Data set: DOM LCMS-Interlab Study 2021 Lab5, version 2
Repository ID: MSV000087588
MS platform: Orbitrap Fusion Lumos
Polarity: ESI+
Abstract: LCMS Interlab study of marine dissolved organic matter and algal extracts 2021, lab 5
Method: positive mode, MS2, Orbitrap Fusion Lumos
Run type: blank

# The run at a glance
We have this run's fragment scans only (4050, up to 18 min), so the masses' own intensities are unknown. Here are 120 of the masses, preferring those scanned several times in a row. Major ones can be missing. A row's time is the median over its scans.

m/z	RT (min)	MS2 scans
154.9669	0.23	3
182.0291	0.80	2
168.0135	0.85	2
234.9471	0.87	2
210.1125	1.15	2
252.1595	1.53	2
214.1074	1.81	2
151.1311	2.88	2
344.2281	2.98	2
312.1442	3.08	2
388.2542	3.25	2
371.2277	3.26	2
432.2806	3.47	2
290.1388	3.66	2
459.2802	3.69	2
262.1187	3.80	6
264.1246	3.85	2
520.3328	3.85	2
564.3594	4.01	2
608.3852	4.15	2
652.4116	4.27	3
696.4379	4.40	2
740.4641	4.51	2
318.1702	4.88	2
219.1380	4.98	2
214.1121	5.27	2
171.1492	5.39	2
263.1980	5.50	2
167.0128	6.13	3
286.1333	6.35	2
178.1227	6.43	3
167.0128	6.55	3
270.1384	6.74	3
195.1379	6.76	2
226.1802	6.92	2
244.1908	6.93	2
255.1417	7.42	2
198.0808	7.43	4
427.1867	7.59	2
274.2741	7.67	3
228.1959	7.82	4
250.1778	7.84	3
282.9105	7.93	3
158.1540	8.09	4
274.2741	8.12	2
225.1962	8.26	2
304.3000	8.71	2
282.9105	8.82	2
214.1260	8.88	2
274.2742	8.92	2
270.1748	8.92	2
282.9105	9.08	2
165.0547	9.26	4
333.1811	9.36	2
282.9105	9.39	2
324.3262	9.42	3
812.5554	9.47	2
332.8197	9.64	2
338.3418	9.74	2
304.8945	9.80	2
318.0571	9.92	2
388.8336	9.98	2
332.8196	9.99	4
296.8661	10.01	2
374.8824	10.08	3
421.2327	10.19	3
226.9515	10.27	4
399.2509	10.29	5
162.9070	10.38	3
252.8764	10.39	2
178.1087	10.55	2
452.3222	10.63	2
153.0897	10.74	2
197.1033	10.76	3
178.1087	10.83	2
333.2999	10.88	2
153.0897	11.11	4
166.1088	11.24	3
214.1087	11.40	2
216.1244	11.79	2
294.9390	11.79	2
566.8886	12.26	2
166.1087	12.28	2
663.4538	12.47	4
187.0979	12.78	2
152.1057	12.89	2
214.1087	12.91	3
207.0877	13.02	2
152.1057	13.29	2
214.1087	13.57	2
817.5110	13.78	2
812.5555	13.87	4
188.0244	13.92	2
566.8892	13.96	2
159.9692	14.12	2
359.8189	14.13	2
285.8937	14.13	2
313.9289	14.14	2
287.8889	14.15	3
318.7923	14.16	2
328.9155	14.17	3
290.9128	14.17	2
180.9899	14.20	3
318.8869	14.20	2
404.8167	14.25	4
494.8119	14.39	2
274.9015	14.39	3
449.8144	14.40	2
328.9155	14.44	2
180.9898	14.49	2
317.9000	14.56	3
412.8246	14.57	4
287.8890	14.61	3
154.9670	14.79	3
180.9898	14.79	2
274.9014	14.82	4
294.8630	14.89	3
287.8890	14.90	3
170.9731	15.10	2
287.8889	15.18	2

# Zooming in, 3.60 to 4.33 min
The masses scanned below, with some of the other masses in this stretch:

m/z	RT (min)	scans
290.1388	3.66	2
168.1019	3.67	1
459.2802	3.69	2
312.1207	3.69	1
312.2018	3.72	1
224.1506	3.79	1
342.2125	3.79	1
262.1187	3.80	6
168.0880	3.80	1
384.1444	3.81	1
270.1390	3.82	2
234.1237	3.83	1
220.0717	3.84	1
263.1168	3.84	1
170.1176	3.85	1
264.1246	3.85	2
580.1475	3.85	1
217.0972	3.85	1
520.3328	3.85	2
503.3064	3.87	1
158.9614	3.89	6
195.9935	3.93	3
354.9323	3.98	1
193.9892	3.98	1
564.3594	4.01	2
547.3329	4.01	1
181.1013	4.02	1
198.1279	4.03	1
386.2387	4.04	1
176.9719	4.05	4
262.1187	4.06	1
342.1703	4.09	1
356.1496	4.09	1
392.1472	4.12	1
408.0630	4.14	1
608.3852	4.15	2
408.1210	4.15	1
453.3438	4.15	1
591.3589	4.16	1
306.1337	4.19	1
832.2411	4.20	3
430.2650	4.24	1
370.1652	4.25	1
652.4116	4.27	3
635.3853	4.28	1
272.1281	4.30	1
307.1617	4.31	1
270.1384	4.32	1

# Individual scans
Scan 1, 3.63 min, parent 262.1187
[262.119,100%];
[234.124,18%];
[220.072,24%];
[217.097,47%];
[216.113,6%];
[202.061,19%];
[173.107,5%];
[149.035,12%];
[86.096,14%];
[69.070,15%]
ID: Neutral formula C13H15N3O3 ([M+H]+); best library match Imazapyr, SMILES CC(C)C1(C)N=C(c2ncccc2C(=O)O)NC1=O.
Fragment ions: 69.070 C5H9+ loss of C8H7N3O3 | 86.096 C5H12N+ loss of C8H4N2O3 | 149.035 C7H5N2O2+ loss of C6H11NO | 173.107 C11H13N2+ loss of C2H3NO3 | 202.061 C10H8N3O2+ loss of C3H8O | 216.113 C12H14N3O+ loss of CH2O2 | 217.097 C12H13N2O2+ loss of CH3NO | 220.072 C10H10N3O3+ loss of C3H6 | 234.124 C12H16N3O2+ loss of CO | 262.119 C13H16N3O3+ precursor

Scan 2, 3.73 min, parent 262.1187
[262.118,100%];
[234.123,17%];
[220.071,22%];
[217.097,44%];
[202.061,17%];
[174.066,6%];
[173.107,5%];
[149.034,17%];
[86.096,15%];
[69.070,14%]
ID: [M+H]+ of Imazapyr (C13H15N3O3); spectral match. CC(C)C1(C)N=C(c2ncccc2C(=O)O)NC1=O.
Fragment ions: 69.070 C5H9+ loss of C8H7N3O3 | 86.096 C5H12N+ loss of C8H4N2O3 | 149.034 C7H5N2O2+ loss of C6H11NO | 173.107 C11H13N2+ loss of C2H3NO3 | 174.066 C9H8N3O+ loss of C4H8O2 | 202.061 C10H8N3O2+ loss of C3H8O | 217.097 C12H13N2O2+ loss of CH3NO | 220.071 C10H10N3O3+ loss of C3H6 | 234.123 C12H16N3O2+ loss of CO | 262.118 C13H16N3O3+ precursor

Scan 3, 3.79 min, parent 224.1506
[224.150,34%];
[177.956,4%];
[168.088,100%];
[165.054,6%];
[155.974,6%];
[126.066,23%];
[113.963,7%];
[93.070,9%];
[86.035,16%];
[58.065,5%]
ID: Likely formula C10H17N5O ([M+H]+, ion C10H18N5O+).
Fragment ions: 58.065 C3H8N+ loss of C7H10N4O | 93.070 C7H9+ loss of C3H9N5O | 126.066 C5H8N3O+ loss of C5H10N2 | 168.088 C6H10N5O+ loss of C4H8 | 224.150 C10H18N5O+ precursor
Candidates for C10H17N5O [M+H]+, with the chance of each: CC(C)(C)Nc1nc(NC2CC2)nc(=O)[nH]1 (49%) | C=CCOc1nc(N)nc(NC(C)(C)C)n1 (in silico) (4%) | other (47%)

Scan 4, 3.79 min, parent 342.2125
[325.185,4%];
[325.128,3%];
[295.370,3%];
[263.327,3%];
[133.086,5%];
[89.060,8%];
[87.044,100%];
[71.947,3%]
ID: Likely formula C14H28O8 ([M+NH4]+, ion C14H32NO8+).
Fragment ions: 87.044 C4H7O2+ | 89.060 C4H9O2+ | 133.086 C6H13O3+
Candidates for C14H28O8 [M+NH4]+, with the chance of each: formylmethyl hexaethylene glycol, O=CCOCCOCCOCCOCCOCCOCCO (10%) | CC(=O)OCCOCCOCCOCCOCCOCCO (in silico) (3%) | other (87%)

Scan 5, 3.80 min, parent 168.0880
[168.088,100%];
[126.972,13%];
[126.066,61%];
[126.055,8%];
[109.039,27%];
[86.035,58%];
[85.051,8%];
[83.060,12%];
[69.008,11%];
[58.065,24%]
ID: Likely formula C6H9N5O ([M+H]+, ion C6H10N5O+). Class: Triazines.
Fragment ions: 58.065 C3H8N+ loss of C3H2N4O | 69.008 C2HN2O+ loss of C4H9N3 | 83.060 C4H7N2+ loss of C2H3N3O | 109.039 C5H5N2O+ loss of CH5N3 | 126.066 C5H8N3O+ loss of CH2N2 | 168.088 C6H10N5O+ precursor
Candidates for C6H9N5O [M+H]+, with the chance of each: n-cyclopropylammeline, Nc1nc(O)nc(NC2CC2)n1 (24%) | 6-amino-4-(prop-2-enylamino)-1H-1,3,5-triazin-2-one, C=CCNc1nc(N)[nH]c(=O)n1 (6%) | other (70%)

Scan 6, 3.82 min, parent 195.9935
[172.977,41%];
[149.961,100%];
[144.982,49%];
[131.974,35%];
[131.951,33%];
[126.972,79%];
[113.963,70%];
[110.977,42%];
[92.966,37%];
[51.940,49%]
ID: Reads as inorganic or metal-containing ion.

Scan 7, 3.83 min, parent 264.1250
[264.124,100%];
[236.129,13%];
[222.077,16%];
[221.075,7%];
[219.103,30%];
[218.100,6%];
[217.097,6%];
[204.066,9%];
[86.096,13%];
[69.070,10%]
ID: Likely formula C14H17NO4 ([M+H]+, ion C14H18NO4+).

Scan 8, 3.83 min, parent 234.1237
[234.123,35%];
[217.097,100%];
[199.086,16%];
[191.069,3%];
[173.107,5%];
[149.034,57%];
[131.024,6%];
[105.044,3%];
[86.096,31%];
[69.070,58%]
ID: Composition C12H16N3O2+; not identified further.
Fragment ions: 69.070 C5H9+ loss of C7H7N3O2 | 86.096 C5H12N+ loss of C7H4N2O2 | 149.034 C7H5N2O2+ loss of C5H11N | 173.107 C11H13N2+ loss of CH3NO2 | 199.086 C12H11N2O+ loss of H2O + NH3 | 217.097 C12H13N2O2+ loss of NH3 | 234.123 C12H16N3O2+ precursor

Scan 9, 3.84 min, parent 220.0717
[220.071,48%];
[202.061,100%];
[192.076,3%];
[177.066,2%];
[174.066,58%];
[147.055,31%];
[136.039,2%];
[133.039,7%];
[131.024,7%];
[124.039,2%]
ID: Composition C10H10N3O3+; not identified further.
Fragment ions: 133.039 C7H5N2O+ loss of C3H5NO2 | 147.055 C8H7N2O+ loss of C2H3NO2 | 174.066 C9H8N3O+ loss of CH2O2 | 202.061 C10H8N3O2+ loss of H2O | 220.071 C10H10N3O3+ precursor

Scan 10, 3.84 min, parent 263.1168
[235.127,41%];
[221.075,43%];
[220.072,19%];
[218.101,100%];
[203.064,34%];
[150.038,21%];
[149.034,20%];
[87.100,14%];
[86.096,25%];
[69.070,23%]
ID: By mass alone: 86.096 C5H12N+, 69.070 C5H9+. Possible markers: 86.096 (leucine or isoleucine immonium). No confident formula. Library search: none.

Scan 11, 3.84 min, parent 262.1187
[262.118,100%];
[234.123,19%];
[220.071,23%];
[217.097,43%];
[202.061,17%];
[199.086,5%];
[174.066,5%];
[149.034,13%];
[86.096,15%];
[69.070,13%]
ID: [M+H]+ of Imazapyr (C13H15N3O3); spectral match. CC(C)C1(C)N=C(c2ncccc2C(=O)O)NC1=O.
Fragment ions: 69.070 C5H9+ loss of C8H7N3O3 | 86.096 C5H12N+ loss of C8H4N2O3 | 149.034 C7H5N2O2+ loss of C6H11NO | 174.066 C9H8N3O+ loss of C4H8O2 | 199.086 C12H11N2O+ loss of CH5NO2 | 202.061 C10H8N3O2+ loss of C3H8O | 217.097 C12H13N2O2+ loss of CH3NO | 220.071 C10H10N3O3+ loss of C3H6 | 234.123 C12H16N3O2+ loss of CO | 262.118 C13H16N3O3+ precursor

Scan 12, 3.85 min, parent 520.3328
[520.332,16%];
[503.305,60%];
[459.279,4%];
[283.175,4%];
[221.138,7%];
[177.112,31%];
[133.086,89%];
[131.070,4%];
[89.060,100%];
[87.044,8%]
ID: [M+NH4]+ of C22H46O12. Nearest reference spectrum undecaethylene glycol, OCCOCCOCCOCCOCCOCCOCCOCCOCCOCCOCCO; the fit is partial, so an isomer is as likely.
Fragment ions: 87.044 C4H7O2+ | 89.060 C4H9O2+ | 131.070 C6H11O3+ | 133.086 C6H13O3+ | 177.112 C8H17O4+ | 221.138 C10H21O5+ | 503.305 C22H47O12+ loss of NH3 | 520.332 C22H50NO12+ precursor

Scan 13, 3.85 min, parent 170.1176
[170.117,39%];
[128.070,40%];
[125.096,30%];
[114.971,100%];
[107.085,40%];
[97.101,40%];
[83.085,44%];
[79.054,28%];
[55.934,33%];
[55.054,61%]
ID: Likely formula C9H15NO2 ([M+H]+, ion C9H16NO2+).
Fragment ions: 55.054 C4H7+ loss of C5H9NO2 | 79.054 C6H7+ loss of C3H9NO2 | 83.085 C6H11+ loss of C3H5NO2 | 97.101 C7H13+ loss of C2H3NO2 | 107.085 C8H11+ loss of CH5NO2 | 125.096 C8H13O+ loss of CH3NO | 128.070 C6H10NO2+ loss of C3H6 | 170.117 C9H16NO2+ precursor

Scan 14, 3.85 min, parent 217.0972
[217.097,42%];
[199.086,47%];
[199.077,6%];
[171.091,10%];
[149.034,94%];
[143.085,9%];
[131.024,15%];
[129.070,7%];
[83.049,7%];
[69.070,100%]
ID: Composition C12H13N2O2+; not identified further. Class: Pyridines and derivatives.
Fragment ions: 69.070 C5H9+ loss of C7H4N2O2 | 83.049 C5H7O+ loss of C7H6N2O | 129.070 C10H9+ loss of C2H4N2O2 | 143.085 C11H11+ loss of CH2N2O2 | 149.034 C7H5N2O2+ loss of C5H8 | 171.091 C11H11N2+ loss of CH2O2 | 199.086 C12H11N2O+ loss of H2O | 217.097 C12H13N2O2+ precursor

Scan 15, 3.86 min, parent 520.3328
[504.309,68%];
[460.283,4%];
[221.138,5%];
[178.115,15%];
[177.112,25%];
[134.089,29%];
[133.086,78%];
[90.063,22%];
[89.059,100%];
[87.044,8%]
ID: [M+NH4]+ of C22H46O12: undecaethylene glycol, OCCOCCOCCOCCOCCOCCOCCOCCOCCOCCOCCO. Class: Organooxygen compounds.
Fragment ions: 87.044 C4H7O2+ | 89.059 C4H9O2+ from *CCOCCO | 133.086 C6H13O3+ from *CCOCCOCCO | 177.112 C8H17O4+ from *CCOCCOCCOCCO | 221.138 C10H21O5+ from *CCOCCOCCOCCOCCO
Candidates for C22H46O12 [M+NH4]+, with the chance of each: undecaethylene glycol, OCCOCCOCCOCCOCCOCCOCCOCCOCCOCCOCCO (91%) | other (9%)

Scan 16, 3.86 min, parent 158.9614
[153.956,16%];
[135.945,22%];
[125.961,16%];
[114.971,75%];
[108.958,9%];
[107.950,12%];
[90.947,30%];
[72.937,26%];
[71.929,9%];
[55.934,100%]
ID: Reads as salt cluster ion.

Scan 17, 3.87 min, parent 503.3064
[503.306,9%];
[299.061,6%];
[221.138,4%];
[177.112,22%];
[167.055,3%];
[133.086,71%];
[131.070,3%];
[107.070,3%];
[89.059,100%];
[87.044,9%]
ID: Appears at about the same time as scan 15, and together they fit one molecule, C22H46O12, as [M+NH4]+ there and [M+H]+ here. C22H46O12, seen as [M+H]+. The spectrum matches undecaethylene glycol, C(COCCOCCOCCOCCOCCOCCOCCOCCO)OCCOCCO (MSI level 2).
Fragment ions: 87.044 C4H7O2+ | 89.059 C4H9O2+ from *CCOCCO | 107.070 C4H11O3+ from *OCCOCCO | 131.070 C6H11O3+ | 133.086 C6H13O3+ from *CCOCCOCCO | 177.112 C8H17O4+ from *CCOCCOCCOCCO | 221.138 C10H21O5+ from *CCOCCOCCOCCOCCO | 503.306 C22H47O12+ precursor

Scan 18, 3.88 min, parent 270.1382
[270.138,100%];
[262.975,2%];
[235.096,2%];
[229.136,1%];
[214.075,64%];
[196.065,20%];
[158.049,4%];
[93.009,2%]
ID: Likely formula C11H19N5OS ([M+H]+, ion C11H20N5OS+).
Fragment ions: 196.065 C7H10N5S+ loss of C4H10O | 214.075 C7H12N5OS+ loss of C4H8 | 270.138 C11H20N5OS+ precursor

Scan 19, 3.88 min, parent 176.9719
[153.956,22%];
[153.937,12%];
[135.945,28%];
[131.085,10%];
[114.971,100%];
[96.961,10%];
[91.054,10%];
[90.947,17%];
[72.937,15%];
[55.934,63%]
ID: Reads as inorganic or metal-containing ion.

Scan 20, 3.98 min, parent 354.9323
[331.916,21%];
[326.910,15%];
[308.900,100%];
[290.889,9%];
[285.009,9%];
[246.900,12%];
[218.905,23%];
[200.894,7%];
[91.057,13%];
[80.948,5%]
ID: Reads as inorganic or metal-containing ion.

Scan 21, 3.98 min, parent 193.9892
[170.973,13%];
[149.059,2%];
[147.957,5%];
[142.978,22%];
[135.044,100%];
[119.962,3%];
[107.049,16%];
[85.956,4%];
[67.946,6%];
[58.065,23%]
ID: Reads as calcium adduct ion (CaC4H9NO3Cl+).

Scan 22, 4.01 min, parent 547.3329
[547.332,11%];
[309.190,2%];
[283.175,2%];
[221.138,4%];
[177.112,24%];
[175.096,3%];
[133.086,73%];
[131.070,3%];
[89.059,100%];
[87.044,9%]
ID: Likely dodecaethylene glycol, OCCOCCOCCOCCOCCOCCOCCOCCOCCOCCOCCOCCO (C24H50O13, [M+H]+). Class: Organooxygen compounds.
Fragment ions: 87.044 C4H7O2+ | 89.059 C4H9O2+ from *CCOCCO | 133.086 C6H13O3+ from *CCOCCOCCO | 177.112 C8H17O4+ from *CCOCCOCCOCCO | 221.138 C10H21O5+ from *CCOCCOCCOCCOCCO | 547.332 C24H51O13+ precursor
Candidates for C24H50O13 [M+H]+, with the chance of each: dodecaethylene glycol, OCCOCCOCCOCCOCCOCCOCCOCCOCCOCCOCCOCCO (83%) | other (17%)

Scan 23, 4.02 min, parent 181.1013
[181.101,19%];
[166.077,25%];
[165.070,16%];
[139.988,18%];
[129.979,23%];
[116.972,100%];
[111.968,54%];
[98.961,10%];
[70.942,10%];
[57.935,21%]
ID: Composition C14H13+; not identified further. Another ion of the same compound would help confirm this. Much of the strong signal is not assigned to this ion.

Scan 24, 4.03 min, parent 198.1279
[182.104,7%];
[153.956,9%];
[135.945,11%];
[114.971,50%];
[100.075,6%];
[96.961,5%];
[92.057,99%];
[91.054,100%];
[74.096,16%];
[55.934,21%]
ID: Composition C14H16N+; not identified further. Much of the strong signal is not assigned to this ion.

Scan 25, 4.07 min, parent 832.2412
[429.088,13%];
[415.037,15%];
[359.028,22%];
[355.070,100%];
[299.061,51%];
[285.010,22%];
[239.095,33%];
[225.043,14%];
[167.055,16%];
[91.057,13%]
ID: Reads as siloxane background ion.

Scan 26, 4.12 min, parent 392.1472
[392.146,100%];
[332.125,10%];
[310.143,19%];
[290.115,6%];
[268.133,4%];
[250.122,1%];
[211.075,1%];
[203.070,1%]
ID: Likely Diacetylmorphine (Heroin), CC(=O)Oc1ccc2c3c1OC1C(OC(C)=O)C=CC4C(C2)N(C)CCC341 (C21H23NO5, [M+Na]+). Class: Morphinans.
Fragment ions: 203.070 C12H11O3+ loss of C9H12NNaO2 | 268.133 C17H18NO2+ loss of C4H5NaO3 | 290.115 C17H17NNaO2+ loss of C4H6O3 | 310.143 C19H20NO3+ loss of C2H3NaO2 | 332.125 C19H19NNaO3+ loss of C2H4O2 | 392.146 C21H23NNaO5+ precursor
Candidates for C21H23NO5 [M+Na]+, with the chance of each: Diacetylmorphine (Heroin), CC(=O)Oc1ccc2c3c1OC1C(OC(C)=O)C=CC4C(C2)N(C)CCC341 (81%) | CC(=O)OC12CCC(=O)C3Oc4c(C)ccc5c4C31CCN(C(C)=O)C2C5 (6%) | COc1ccc2c3c1OC1C(OC(C)=O)=CCC4C(C2)N(C(C)=O)CCC314 (3%) | other (10%)

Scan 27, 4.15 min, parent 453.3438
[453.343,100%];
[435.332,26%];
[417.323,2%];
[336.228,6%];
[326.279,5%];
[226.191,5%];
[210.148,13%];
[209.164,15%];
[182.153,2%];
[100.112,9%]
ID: Composition C24H45N4O4+; not identified further.
Fragment ions: 100.112 C6H14N+ | 182.153 C11H20NO+ | 209.164 C12H21N2O+ | 210.148 C12H20NO2+ | 226.191 C12H24N3O+ | 326.279 C18H36N3O2+ loss of C6H9NO2 | 336.228 C18H30N3O3+ loss of C6H15NO | 435.332 C24H43N4O3+ loss of H2O | 453.343 C24H45N4O4+ precursor

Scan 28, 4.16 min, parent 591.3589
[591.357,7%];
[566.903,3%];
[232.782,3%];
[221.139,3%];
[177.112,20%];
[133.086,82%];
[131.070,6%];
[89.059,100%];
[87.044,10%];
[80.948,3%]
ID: C26H54O14, seen as [M+H]+. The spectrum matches HO-PEG13-OH, OCCOCCOCCOCCOCCOCCOCCOCCOCCOCCOCCOCCOCCO (MSI level 2).
Fragment ions: 87.044 C4H7O2+ | 89.059 C4H9O2+ from *CCOCCO | 131.070 C6H11O3+ | 133.086 C6H13O3+ from *CCOCCOCCO | 177.112 C8H17O4+ from *CCOCCOCCOCCO | 221.139 C10H21O5+ from *CCOCCOCCOCCOCCO | 591.357 C26H55O14+ precursor

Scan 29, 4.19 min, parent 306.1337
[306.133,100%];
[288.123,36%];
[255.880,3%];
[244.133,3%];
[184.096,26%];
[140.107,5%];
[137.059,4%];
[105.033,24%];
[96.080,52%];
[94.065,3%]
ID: Likely formula C16H19NO5 ([M+H]+, ion C16H20NO5+).
Fragment ions: 94.065 C6H8N+ | 96.080 C6H10N+ | 105.033 C7H5O+ | 137.059 C8H9O2+ loss of C8H11NO3 | 140.107 C8H14NO+ loss of C8H6O4 | 184.096 C9H14NO3+ loss of C7H6O2 | 244.133 C15H18NO2+ loss of CH2O3 | 288.123 C16H18NO4+ loss of H2O | 306.133 C16H20NO5+ precursor
Candidates for C16H19NO5 [M+H]+, with the chance of each: CN1C2CCC1C(OC(=O)c1ccccc1)(C(=O)O)C(O)C2 (26%) | CN1C2CCC1(OC(=O)c1ccccc1)C(C(=O)O)C(O)C2 (6%) | CN1C2CCC1C(C(=O)O)(C(=O)c1ccccc1)C(O)(O)C2 (5%) | CN1C2CCC1C(O)(C(=O)O)C(OC(=O)c1ccccc1)C2 (in silico) (3%) | other (60%)

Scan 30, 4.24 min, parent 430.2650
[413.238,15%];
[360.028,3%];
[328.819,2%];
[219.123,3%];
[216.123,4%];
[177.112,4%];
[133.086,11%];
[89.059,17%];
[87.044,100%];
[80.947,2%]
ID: Likely formula C18H36O10 ([M+NH4]+, ion C18H40NO10+).
Fragment ions: 87.044 C4H7O2+ | 89.059 C4H9O2+ | 133.086 C6H13O3+ | 177.112 C8H17O4+ | 413.238 C18H37O10+ loss of NH3
Candidates for C18H36O10 [M+NH4]+, with the chance of each: CC(=O)OCCOCCOCCOCCOCCOCCOCCOCCO (in silico) (19%) | OCCOCCOCCOC=COCCOCCOCCOCCOCCO (4%) | other (77%)

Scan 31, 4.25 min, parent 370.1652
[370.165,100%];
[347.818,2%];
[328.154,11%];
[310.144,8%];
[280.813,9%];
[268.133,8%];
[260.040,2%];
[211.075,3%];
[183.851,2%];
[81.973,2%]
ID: [M+H]+ of C21H23NO5; best candidate, uncertain: Diacetylmorphine (Heroin), CC(=O)Oc1ccc2c3c1OC1C(OC(C)=O)C=CC4C(C2)N(C)CCC341.
Fragment ions: 211.075 C14H11O2+ loss of C7H13NO3 | 268.133 C17H18NO2+ loss of C4H6O3 | 310.144 C19H20NO3+ loss of C2H4O2 | 328.154 C19H22NO4+ loss of C2H2O | 370.165 C21H24NO5+ precursor
Candidates for C21H23NO5 [M+H]+, with the chance of each: Diacetylmorphine (Heroin), CC(=O)Oc1ccc2c3c1OC1C(OC(C)=O)C=CC4C(C2)N(C)CCC341 (63%) | CC(=O)Oc1ccc2c3c1OC1(C(C)=O)C(O)C=CC4C(C2)N(C)CCC341 (7%) | COc1ccc2c3c1OC1C(OC(C)=O)C=CC4C(C2)N(C(C)=O)CCC341 (4%) | other (26%)

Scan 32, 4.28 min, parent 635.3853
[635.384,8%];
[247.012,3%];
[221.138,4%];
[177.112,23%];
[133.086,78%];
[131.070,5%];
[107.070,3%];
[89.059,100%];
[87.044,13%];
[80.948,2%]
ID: Likely HO-PEG14-OH, OCCOCCOCCOCCOCCOCCOCCOCCOCCOCCOCCOCCOCCOCCO (C28H58O15, [M+H]+).
Fragment ions: 87.044 C4H7O2+ | 89.059 C4H9O2+ from *CCOCCO | 131.070 C6H11O3+ | 133.086 C6H13O3+ from *CCOCCOCCO | 177.112 C8H17O4+ from *CCOCCOCCOCCO | 635.384 C28H59O15+ precursor
Candidates for C28H58O15 [M+H]+, with the chance of each: HO-PEG14-OH, OCCOCCOCCOCCOCCOCCOCCOCCOCCOCCOCCOCCOCCOCCO (83%) | other (17%)

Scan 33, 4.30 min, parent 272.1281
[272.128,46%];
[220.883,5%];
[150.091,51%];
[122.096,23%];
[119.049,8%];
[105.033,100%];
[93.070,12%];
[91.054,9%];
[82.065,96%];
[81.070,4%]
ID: Level 3: related to the [M+H]+ ion of Benzoylecgonine, CN1C2CCC1C(C(=O)O)C(OC(=O)c1ccccc1)C2, with -H2O (-18.0106 Da). Ion formula C16H18NO3+. Treat the relationship as a lead only.
Fragment ions: 81.070 C6H9+ loss of C10H9NO3 | 82.065 C5H8N+ loss of C11H10O3 | 91.054 C7H7+ loss of C9H11NO3 | 93.070 C7H9+ loss of C9H9NO3 | 105.033 C7H5O+ loss of C9H13NO2 | 119.049 C8H7O+ loss of C8H11NO2 | 122.096 C8H12N+ loss of C8H6O3 | 150.091 C9H12NO+ loss of C7H6O2 | 272.128 C16H18NO3+ precursor

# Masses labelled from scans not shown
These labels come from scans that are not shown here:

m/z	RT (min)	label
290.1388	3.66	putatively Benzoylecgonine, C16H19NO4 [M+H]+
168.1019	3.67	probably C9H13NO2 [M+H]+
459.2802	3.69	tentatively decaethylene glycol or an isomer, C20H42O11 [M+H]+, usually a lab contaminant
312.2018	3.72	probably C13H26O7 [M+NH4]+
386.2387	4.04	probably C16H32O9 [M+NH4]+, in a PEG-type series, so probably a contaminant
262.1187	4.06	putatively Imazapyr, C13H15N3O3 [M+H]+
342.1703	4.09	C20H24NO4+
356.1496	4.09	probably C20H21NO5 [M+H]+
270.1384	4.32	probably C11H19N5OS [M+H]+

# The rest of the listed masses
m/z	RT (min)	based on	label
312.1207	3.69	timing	probably [M+Na]+ of the molecule that gives 290.1388 (putatively Benzoylecgonine)
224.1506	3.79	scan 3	probably C10H17N5O [M+H]+
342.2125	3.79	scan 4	probably C14H28O8 [M+NH4]+, in a PEG-type series, so probably a contaminant
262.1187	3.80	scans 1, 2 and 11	putatively Imazapyr, C13H15N3O3 [M+H]+
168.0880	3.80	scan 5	probably C6H9N5O [M+H]+
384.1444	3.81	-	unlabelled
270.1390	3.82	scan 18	probably C11H19N5OS [M+H]+
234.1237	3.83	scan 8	C12H16N3O2+
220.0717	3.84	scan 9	C10H10N3O3+
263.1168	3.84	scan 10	unlabelled
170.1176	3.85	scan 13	probably C9H15NO2 [M+H]+
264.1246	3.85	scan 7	probably C14H17NO4 [M+H]+
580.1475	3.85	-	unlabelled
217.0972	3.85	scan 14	C12H13N2O2+
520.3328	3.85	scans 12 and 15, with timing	probably [M+NH4]+ of the molecule that gives 503.3064 (putatively undecaethylene glycol), usually a lab contaminant
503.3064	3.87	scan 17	putatively undecaethylene glycol, C22H46O12 [M+H]+, usually a lab contaminant
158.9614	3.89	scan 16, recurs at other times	probably a salt cluster ion (perhaps background, or a peak's tail)
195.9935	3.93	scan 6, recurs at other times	probably an inorganic or metal-containing ion (perhaps background, or a peak's tail)
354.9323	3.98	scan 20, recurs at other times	probably an inorganic or metal-containing ion (perhaps background, or a peak's tail)
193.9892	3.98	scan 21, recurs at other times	probably a calcium adduct ion (perhaps background, or a peak's tail)
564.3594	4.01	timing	probably [M+NH4]+ of the molecule that gives 547.3329 (likely dodecaethylene glycol), usually a lab contaminant
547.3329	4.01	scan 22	likely dodecaethylene glycol, C24H50O13 [M+H]+, usually a lab contaminant
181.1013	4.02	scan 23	probably C14H13+ (the spectrum may be mixed)
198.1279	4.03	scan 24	probably C14H16N+ (the spectrum may be mixed)
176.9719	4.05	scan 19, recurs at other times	probably an inorganic or metal-containing ion (perhaps background, or a peak's tail)
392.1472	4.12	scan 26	likely Diacetylmorphine (Heroin), C21H23NO5 [M+Na]+
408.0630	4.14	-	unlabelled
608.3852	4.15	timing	probably [M+NH4]+ of the molecule that gives 591.3589 (putatively HO-PEG13-OH), usually a lab contaminant
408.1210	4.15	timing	probably [M+K]+ of the molecule that gives 392.1472 (likely Diacetylmorphine (Heroin))
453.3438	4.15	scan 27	C24H45N4O4+
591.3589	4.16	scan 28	putatively HO-PEG13-OH, C26H54O14 [M+H]+, usually a lab contaminant
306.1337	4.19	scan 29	probably C16H19NO5 [M+H]+
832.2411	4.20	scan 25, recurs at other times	probably a siloxane background ion (perhaps background, or a peak's tail)
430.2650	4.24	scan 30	probably C18H36O10 [M+NH4]+, in a PEG-type series, so probably a contaminant
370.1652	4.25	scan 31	tentatively Diacetylmorphine (Heroin), C21H23NO5 [M+H]+
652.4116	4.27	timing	probably [M+NH4]+ of the molecule that gives 635.3853 (likely HO-PEG14-OH), usually a lab contaminant
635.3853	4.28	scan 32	likely HO-PEG14-OH, C28H58O15 [M+H]+, usually a lab contaminant
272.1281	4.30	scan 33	C16H18NO3+
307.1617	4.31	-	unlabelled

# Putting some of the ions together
- At 3.66 min, 2 masses probably come from one molecule, putatively Benzoylecgonine (C16H19NO4): 290.1388 [M+H]+ and 312.1207 [M+Na]+.
- At 3.87 min, 2 masses probably come from one molecule, putatively undecaethylene glycol (C22H46O12), usually a lab contaminant: 503.3064 [M+H]+ and 520.3328 [M+NH4]+.
- At 4.01 min, 2 masses probably come from one molecule, likely dodecaethylene glycol (C24H50O13), usually a lab contaminant: 547.3329 [M+H]+ and 564.3594 [M+NH4]+.
- At 4.12 min, 2 masses probably come from one molecule, likely Diacetylmorphine (Heroin) (C21H23NO5): 392.1472 [M+Na]+ and 408.1210 [M+K]+.
- At 4.16 min, 2 masses probably come from one molecule, putatively HO-PEG13-OH (C26H54O14), usually a lab contaminant: 591.3589 [M+H]+ and 608.3852 [M+NH4]+.
- At 4.28 min, 2 masses probably come from one molecule, likely HO-PEG14-OH (C28H58O15), usually a lab contaminant: 635.3853 [M+H]+ and 652.4116 [M+NH4]+.